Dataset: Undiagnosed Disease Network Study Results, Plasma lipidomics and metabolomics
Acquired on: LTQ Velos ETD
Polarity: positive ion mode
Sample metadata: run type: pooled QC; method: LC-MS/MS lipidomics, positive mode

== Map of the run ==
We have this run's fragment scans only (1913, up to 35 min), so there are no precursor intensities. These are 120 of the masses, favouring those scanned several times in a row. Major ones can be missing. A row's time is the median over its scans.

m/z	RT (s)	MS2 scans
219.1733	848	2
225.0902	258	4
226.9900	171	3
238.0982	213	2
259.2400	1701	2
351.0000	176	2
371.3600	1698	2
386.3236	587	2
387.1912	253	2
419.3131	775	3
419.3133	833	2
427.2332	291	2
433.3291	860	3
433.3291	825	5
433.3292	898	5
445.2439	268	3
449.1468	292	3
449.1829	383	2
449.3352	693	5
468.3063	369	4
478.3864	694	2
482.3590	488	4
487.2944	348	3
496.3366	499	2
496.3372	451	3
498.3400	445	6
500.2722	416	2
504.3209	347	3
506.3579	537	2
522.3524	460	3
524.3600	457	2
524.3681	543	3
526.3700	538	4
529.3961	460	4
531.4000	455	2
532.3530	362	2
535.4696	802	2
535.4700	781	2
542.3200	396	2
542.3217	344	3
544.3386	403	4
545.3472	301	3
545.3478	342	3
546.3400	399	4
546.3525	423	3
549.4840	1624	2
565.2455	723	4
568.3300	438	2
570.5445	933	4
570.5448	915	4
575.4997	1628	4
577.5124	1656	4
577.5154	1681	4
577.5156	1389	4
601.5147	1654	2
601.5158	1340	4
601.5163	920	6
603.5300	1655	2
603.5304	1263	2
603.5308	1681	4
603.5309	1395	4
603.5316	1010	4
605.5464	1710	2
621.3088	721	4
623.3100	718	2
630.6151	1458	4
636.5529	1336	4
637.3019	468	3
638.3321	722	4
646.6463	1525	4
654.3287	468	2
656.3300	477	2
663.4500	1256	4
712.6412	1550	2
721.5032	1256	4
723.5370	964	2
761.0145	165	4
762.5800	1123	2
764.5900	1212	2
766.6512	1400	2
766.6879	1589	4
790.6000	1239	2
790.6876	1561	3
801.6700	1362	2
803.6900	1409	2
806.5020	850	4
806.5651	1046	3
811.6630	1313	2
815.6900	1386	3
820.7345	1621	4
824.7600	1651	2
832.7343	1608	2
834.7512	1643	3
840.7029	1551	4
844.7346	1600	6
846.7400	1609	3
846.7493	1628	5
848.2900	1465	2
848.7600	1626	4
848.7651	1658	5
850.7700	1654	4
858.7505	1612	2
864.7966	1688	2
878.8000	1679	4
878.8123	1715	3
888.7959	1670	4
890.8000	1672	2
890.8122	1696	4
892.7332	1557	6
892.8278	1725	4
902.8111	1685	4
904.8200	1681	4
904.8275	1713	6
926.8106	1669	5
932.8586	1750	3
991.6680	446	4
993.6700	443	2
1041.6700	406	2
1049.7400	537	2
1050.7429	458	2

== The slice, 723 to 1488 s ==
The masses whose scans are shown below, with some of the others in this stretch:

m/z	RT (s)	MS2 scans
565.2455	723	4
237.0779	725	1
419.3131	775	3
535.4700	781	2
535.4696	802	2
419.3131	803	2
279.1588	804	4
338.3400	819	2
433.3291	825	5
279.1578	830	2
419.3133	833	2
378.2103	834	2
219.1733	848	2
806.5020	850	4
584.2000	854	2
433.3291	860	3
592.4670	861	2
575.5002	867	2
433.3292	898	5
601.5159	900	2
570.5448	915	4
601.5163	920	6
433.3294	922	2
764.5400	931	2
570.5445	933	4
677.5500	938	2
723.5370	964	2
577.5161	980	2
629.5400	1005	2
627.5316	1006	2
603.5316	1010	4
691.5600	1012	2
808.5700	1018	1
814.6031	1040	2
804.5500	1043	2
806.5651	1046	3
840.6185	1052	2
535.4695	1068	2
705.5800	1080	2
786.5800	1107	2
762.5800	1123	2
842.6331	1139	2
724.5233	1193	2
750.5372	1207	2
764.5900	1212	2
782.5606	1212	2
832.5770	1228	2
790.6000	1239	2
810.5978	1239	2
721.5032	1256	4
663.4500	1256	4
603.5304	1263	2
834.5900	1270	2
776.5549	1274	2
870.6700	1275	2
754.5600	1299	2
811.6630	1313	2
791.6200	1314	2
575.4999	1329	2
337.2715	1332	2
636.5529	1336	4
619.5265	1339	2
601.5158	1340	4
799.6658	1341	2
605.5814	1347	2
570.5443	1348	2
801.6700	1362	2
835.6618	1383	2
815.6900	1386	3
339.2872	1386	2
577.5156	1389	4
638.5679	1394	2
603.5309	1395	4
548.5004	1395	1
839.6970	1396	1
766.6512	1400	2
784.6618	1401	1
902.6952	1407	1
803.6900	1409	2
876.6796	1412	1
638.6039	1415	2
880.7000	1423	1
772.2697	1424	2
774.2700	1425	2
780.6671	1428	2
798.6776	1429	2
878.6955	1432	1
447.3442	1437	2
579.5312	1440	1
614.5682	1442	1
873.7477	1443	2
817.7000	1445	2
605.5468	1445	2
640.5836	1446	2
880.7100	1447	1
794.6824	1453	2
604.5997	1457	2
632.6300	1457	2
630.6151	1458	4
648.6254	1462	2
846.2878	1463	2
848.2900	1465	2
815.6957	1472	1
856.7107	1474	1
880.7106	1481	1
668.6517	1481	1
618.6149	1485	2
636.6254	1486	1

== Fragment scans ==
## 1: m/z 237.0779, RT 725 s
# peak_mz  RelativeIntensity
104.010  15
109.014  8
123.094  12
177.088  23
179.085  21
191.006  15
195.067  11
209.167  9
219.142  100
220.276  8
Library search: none. Formula: undetermined. Precursor loses C2H2O to 195.067.

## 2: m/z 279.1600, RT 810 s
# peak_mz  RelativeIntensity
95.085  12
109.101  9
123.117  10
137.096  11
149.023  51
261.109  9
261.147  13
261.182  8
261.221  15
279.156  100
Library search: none. Candidate ion formulas, none certain: C13H27O4S+ 0.49. Low-mass fragments fit 137.096 C9H13O+, 123.117 C9H15+, 109.101 C8H13+, 95.085 C7H11+.

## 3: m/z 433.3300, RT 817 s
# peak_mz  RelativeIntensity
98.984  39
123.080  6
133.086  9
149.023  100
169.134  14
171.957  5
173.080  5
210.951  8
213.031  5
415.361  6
Tentative composition C27H45O4+. (p = 0.58).
Ranked candidates for C27H44O4 [M+H]+:
  0.16 2-O-decyl 1-O-nonyl benzene-1,2-dicarboxylate, CCCCCCCCCCOC(=O)c1ccccc1C(=O)OCCCCCCCCC
  0.84 not listed
Peak formulas, by exact mass:
  m/z 123.080 C8H11O+
  m/z 149.023 C8H5O3+
  m/z 173.080 C8H13O4+

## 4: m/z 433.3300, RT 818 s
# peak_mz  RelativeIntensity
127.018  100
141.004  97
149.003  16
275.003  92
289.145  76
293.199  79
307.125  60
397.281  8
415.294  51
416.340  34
Tentative composition C27H45O4+. This scan alone may not settle the call. Much of the strong signal is not assigned to this ion.

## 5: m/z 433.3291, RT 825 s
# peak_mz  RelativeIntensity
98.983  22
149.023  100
Likely formula C27H44O4 ([M+H]+, ion C27H45O4+). (p = 0.72). Likely class: Benzene and substituted derivatives. This scan alone may not settle the call.
Peak formulas, by exact mass:
  m/z 149.023 C8H5O3+

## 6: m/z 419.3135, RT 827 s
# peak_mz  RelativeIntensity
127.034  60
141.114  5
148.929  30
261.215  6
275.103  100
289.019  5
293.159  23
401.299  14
Tentative composition C26H43O4+. Much of the strong signal is not assigned to this ion.

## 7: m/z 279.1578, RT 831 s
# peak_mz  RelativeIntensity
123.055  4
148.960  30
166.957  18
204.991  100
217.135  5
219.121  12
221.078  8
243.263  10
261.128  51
Composition C16H23O4+; not identified further. This scan alone may not settle the call. Much of the strong signal is not assigned to this ion.

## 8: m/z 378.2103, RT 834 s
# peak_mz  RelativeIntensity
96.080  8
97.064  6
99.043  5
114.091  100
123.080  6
Tentative composition C17H32NO8+. (p = 0.64).
Peak formulas, by exact mass:
  m/z 96.080 C6H10N+
  m/z 97.064 C6H9O+
  m/z 99.043 C5H7O2+
  m/z 114.091 C6H12NO+
  m/z 123.080 C8H11O+

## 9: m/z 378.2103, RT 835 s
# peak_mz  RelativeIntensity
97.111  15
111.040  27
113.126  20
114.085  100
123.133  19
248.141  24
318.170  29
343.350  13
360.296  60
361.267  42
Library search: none. Formula: undetermined.

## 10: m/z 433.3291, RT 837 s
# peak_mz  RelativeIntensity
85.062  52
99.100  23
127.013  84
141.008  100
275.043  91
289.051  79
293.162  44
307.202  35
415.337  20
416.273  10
Tentative composition C27H45O4+. This scan alone may not settle the call. Much of the strong signal is not assigned to this ion.

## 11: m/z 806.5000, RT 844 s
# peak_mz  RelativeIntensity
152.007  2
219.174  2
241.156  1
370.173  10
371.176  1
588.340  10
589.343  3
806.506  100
Tentatively CC(C)Cc1cc(Cn2c(=O)n(Cc3cc(CC(C)C)c(O)c(C(C)(C)C)c3)c(=O)n(Cc3cc(CC(C)C)c(O)c(C(C)(C)C)c3)c2=O)cc(C(C)(C)C)c1O or a related isomer (C48H69N3O6, [M+Na]+). (p = 0.50). Likely class: Benzene and substituted derivatives.
Peak formulas, by exact mass:
  m/z 152.007 C3H3N3NaO3+
  m/z 219.174 C15H23O+
  m/z 241.156 C15H22NaO+
  m/z 370.173 C18H25N3NaO4+
  m/z 806.506 precursor

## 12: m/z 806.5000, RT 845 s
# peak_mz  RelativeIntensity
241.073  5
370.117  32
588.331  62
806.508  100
Likely formula C48H69N3O6 ([M+Na]+, ion C48H69N3NaO6+). (p = 0.75). Likely class: Benzene and substituted derivatives. This scan alone may not settle the call.
Peak formulas, by exact mass:
  m/z 241.073 C15H10N2Na+
  m/z 370.117 C22H16N3O3+
  m/z 588.331 C36H46NO6+
  m/z 806.508 precursor

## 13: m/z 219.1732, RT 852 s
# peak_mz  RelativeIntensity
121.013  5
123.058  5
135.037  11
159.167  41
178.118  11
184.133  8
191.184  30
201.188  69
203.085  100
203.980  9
Tentative composition C15H23O+. This scan alone may not settle the call. Much of the strong signal is not assigned to this ion.

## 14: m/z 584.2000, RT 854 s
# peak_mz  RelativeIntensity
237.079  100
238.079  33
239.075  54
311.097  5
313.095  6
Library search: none. Candidate ion formulas, none certain: C27H35N3NaO8S+ 0.23.

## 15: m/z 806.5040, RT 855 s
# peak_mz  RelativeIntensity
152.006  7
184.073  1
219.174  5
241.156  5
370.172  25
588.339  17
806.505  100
Tentatively CC(C)Cc1cc(Cn2c(=O)n(Cc3cc(CC(C)C)c(O)c(C(C)(C)C)c3)c(=O)n(Cc3cc(CC(C)C)c(O)c(C(C)(C)C)c3)c2=O)cc(C(C)(C)C)c1O or a related isomer (C48H69N3O6, [M+Na]+). (p = 0.51). Likely class: Benzene and substituted derivatives.
Peak formulas, by exact mass:
  m/z 152.006 C3H3N3NaO3+
  m/z 219.174 C15H23O+
  m/z 241.156 C15H22NaO+
  m/z 370.172 C18H25N3NaO4+
  m/z 588.339 C33H47N3NaO5+
  m/z 806.505 precursor

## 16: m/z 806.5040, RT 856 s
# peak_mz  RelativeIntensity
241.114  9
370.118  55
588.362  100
Tentative composition C48H69N3NaO6+. This scan alone may not settle the call.

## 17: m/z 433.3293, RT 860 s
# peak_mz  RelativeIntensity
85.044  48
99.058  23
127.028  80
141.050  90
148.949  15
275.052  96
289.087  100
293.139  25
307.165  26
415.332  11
Composition C27H45O4+; not identified further. This scan alone may not settle the call. Much of the strong signal is not assigned to this ion.

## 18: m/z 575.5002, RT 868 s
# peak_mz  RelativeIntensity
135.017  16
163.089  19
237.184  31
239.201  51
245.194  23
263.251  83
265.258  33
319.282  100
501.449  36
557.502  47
Tentative composition C37H67O4+.

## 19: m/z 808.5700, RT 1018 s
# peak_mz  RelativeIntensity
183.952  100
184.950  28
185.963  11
Tentative composition C46H81NO8P+. The selected precursor is its M+2 isotope peak.

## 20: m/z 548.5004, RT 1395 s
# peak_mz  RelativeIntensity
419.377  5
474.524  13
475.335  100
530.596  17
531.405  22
Composition C35H66NO3+; not identified further. This scan alone may not settle the call. Much of the strong signal is not assigned to this ion.

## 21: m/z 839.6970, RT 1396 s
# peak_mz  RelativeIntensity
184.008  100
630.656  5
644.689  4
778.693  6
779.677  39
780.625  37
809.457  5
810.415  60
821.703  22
Tentative composition C49H96N2O6P+. This scan alone may not settle the call.

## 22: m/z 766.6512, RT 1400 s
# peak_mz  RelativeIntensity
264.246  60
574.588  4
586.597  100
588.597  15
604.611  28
Tentative composition C46H88NO7+.

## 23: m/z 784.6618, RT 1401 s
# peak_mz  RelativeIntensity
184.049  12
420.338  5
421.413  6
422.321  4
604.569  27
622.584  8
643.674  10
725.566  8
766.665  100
Tentative composition C46H90NO8+. This scan alone may not settle the call. Much of the strong signal is not assigned to this ion.

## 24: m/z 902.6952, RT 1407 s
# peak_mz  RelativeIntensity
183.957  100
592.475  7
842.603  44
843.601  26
Tentative composition C54H97NO7P+. This scan alone may not settle the call.

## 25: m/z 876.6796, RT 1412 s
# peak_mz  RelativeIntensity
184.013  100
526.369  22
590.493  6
Tentative composition C52H95NO7P+. This scan alone may not settle the call. (p = 0.73)

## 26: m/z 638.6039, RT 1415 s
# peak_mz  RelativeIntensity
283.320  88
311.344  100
Tentative composition C40H80NO4+. This scan alone may not settle the call. Much of the strong signal is not assigned to this ion.

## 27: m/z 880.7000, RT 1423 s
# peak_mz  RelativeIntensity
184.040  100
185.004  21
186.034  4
Tentative composition C52H97NO7P+. The selected precursor is its M+2 isotope peak.

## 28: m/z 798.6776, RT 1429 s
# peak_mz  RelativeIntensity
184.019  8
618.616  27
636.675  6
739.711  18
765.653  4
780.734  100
Tentative composition C47H92NO8+.

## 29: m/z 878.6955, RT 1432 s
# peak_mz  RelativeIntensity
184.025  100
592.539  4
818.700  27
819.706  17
Tentative composition C52H97NO7P+. This scan alone may not settle the call.

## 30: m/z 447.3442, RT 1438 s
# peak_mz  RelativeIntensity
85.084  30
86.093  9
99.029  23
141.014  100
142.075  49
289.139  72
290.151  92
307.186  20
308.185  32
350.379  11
Tentative composition C28H47O4+. This scan alone may not settle the call. Much of the strong signal is not assigned to this ion.

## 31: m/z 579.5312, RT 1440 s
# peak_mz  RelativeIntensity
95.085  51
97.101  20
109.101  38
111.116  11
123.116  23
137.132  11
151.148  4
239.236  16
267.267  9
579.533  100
Tentative composition C37H71O4+.
Peak formulas, by exact mass:
  m/z 95.085 C7H11+
  m/z 97.101 C7H13+
  m/z 109.101 C8H13+
  m/z 111.116 C8H15+
  m/z 123.116 C9H15+
  m/z 137.132 C10H17+
  m/z 151.148 C11H19+
  m/z 239.236 C16H31O+
  m/z 267.267 C18H35O+
  m/z 579.533 precursor

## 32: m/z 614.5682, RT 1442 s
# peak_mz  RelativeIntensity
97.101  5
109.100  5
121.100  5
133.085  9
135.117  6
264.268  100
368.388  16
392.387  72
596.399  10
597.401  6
Tentative composition C37H76NO5+. (p = 0.57).
Peak formulas, by exact mass:
  m/z 97.101 C7H13+
  m/z 109.100 C8H13+
  m/z 121.100 C9H13+
  m/z 135.117 C10H15+
  m/z 264.268 C18H34N+
  m/z 368.388 C24H50NO+

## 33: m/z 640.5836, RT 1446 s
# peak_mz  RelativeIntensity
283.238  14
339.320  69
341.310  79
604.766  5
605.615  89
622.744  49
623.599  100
Composition C39H78NO5+; not identified further. This scan alone may not settle the call. Much of the strong signal is not assigned to this ion.

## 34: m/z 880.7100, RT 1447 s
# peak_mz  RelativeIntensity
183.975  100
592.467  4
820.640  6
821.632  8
Tentative composition C52H99NO7P+. This scan alone may not settle the call. (p = 0.70).
Peak formulas, by exact mass:
  m/z 592.467 C32H67NO6P+

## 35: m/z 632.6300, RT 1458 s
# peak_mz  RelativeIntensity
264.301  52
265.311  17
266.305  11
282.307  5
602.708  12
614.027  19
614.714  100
Composition C42H82NO2+; not identified further. This scan alone may not settle the call. Much of the strong signal is not assigned to this ion.

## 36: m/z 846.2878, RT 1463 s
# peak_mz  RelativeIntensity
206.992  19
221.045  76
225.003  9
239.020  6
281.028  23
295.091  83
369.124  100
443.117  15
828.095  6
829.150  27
Reads as siloxane background ion. This scan alone may not settle the call. (p = 0.93)

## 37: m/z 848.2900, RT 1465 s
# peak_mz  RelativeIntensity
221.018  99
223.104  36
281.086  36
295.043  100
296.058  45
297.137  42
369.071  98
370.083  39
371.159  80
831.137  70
Reads as siloxane background ion. This scan alone may not settle the call. (p = 0.93)

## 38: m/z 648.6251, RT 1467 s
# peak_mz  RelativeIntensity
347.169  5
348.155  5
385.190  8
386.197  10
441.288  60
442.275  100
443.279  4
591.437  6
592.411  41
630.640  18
Composition C42H82NO3+; not identified further. This scan alone may not settle the call.

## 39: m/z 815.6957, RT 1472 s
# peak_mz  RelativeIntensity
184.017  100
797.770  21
Tentative composition C47H96N2O6P+. This scan alone may not settle the call.

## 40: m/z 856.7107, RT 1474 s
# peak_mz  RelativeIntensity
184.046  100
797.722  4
Tentative composition C50H99NO7P+. This scan alone may not settle the call.

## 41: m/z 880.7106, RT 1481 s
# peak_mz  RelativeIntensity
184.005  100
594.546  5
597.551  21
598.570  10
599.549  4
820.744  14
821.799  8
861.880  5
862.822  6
Composition C52H99NO7P+; not identified further. This scan alone may not settle the call.

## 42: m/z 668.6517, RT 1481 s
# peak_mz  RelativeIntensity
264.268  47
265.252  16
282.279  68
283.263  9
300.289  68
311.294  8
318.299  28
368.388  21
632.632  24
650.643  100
Probably Cer 42:0;O3, C42H85NO4, as [M+H]+. (p = 0.75).
Peak formulas, by exact mass:
  m/z 264.268 C18H34N+
  m/z 265.252 C18H33O+
  m/z 282.279 C18H36NO+
  m/z 283.263 C18H35O2+
  m/z 300.289 C18H38NO2+
  m/z 311.294 C20H39O2+
  m/z 318.299 C18H40NO3+
  m/z 368.388 C24H50NO+
  m/z 632.632 C42H82NO2+ (2 H2O lost)
  m/z 650.643 C42H84NO3+ (H2O lost)

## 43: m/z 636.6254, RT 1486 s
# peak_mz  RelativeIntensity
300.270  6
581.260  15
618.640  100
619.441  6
Tentative composition C41H82NO3+. This ion alone may not settle the call. Much of the strong signal is not assigned to this ion.

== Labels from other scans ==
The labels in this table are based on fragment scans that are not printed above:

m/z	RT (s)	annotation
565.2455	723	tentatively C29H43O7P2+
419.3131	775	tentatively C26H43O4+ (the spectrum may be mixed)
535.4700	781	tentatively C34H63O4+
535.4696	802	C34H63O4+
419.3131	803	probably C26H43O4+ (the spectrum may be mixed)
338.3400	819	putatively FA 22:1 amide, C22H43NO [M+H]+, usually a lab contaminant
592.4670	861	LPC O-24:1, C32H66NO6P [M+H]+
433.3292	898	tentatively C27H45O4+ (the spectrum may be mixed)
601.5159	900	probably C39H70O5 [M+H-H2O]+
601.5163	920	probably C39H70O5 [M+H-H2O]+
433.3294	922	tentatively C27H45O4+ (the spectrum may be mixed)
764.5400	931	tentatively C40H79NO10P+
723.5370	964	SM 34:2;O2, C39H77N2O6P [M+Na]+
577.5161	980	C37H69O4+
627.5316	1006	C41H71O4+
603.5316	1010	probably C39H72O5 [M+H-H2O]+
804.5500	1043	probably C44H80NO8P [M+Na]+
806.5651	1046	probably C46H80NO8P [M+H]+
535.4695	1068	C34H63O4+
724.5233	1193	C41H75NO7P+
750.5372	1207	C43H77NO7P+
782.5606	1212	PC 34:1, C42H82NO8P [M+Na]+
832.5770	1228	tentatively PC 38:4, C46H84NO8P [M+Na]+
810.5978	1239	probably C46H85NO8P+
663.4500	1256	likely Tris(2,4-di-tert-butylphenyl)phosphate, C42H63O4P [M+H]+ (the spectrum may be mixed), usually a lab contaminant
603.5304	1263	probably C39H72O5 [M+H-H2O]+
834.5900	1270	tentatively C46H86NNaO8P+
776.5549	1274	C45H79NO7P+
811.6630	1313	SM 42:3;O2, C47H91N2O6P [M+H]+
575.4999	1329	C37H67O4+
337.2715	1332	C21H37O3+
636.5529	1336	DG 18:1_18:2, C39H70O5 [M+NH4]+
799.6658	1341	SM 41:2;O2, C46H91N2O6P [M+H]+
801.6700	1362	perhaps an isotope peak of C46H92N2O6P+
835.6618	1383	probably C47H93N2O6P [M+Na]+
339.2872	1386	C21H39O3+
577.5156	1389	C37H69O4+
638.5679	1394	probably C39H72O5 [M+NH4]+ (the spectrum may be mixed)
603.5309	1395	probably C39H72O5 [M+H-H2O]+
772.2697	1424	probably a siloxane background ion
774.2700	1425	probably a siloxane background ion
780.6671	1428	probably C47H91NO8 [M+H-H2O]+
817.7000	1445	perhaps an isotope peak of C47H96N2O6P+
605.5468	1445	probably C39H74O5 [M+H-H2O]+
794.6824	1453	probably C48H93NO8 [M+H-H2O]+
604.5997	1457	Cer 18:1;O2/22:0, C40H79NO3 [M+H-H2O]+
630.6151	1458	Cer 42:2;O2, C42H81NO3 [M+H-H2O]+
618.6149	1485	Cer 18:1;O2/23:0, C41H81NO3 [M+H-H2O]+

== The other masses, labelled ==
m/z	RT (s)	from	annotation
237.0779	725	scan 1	unknown
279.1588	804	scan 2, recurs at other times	unknown (perhaps background, or a peak's tail)
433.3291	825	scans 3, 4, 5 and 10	probably C27H44O4 [M+H]+
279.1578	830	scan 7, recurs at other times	probably C16H23O4+ (the spectrum may be mixed) (perhaps background, or a peak's tail)
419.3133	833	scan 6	tentatively C26H43O4+ (the spectrum may be mixed)
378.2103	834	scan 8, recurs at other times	tentatively C17H32NO8+ (perhaps background, or a peak's tail)
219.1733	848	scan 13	tentatively C15H23O+ (the spectrum may be mixed)
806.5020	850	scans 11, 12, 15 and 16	tentatively CC(C)Cc1cc(Cn2c(=O)n(Cc3cc(CC(C)C)c(O)c(C(C)(C)C)c3)c(=O)n(Cc3cc(CC(C)C)c(O)c(C(C)(C)C)c3)c2=O)cc(C(C)(C)C)c1O or an isomer, C48H69N3O6 [M+Na]+, usually a lab contaminant
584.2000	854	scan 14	unknown
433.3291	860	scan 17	probably C27H45O4+ (the spectrum may be mixed)
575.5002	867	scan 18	tentatively C37H67O4+
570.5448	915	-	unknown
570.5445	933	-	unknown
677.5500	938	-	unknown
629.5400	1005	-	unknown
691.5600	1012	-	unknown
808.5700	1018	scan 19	perhaps an isotope peak of C46H81NO8P+
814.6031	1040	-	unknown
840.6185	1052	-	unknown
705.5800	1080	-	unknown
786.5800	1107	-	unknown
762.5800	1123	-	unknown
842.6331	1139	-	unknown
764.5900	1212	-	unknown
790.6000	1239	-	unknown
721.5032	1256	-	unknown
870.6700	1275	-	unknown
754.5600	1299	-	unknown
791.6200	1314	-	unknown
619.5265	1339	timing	probably [M+H]+ of the molecule that gives 636.5529 (DG 18:1_18:2)
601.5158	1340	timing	probably [M+H-H2O]+ of the molecule that gives 636.5529 (DG 18:1_18:2)
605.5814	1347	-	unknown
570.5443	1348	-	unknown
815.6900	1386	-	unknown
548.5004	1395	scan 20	probably C35H66NO3+ (the spectrum may be mixed)
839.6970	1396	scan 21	tentatively C49H96N2O6P+
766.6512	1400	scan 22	tentatively C46H88NO7+
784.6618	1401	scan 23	tentatively C46H90NO8+ (the spectrum may be mixed)
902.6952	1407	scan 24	tentatively C54H97NO7P+
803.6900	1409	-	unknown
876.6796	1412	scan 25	tentatively C52H95NO7P+
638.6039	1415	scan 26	tentatively C40H80NO4+ (the spectrum may be mixed)
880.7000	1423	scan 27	perhaps an isotope peak of C52H97NO7P+
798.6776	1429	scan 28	tentatively C47H92NO8+
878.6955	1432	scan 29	tentatively C52H97NO7P+
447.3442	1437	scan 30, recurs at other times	tentatively C28H47O4+ (the spectrum may be mixed) (perhaps background, or a peak's tail)
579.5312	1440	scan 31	tentatively C37H71O4+
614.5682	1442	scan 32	tentatively C37H76NO5+
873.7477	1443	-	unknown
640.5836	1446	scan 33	probably C39H78NO5+ (the spectrum may be mixed)
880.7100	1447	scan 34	tentatively C52H99NO7P+
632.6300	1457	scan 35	probably C42H82NO2+ (the spectrum may be mixed)
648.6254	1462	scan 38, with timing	probably [M+H]+ of the molecule that gives 630.6151 (Cer 42:2;O2)
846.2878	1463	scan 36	probably a siloxane background ion
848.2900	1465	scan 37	probably a siloxane background ion
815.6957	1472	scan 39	tentatively C47H96N2O6P+
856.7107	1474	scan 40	tentatively C50H99NO7P+
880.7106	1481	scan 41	probably C52H99NO7P+
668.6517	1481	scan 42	likely Cer 42:0;O3, C42H85NO4 [M+H]+
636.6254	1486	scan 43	tentatively C41H82NO3+ (the spectrum may be mixed)

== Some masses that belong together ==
- At 1336 s, 3 masses probably come from one molecule, DG 18:1_18:2 (C39H70O5): 636.5529 [M+NH4]+, 619.5265 [M+H]+ and 601.5158 [M+H-H2O]+.
- At 1458 s, 2 masses probably come from one molecule, Cer 42:2;O2 (C42H81NO3): 630.6151 [M+H-H2O]+ and 648.6254 [M+H]+.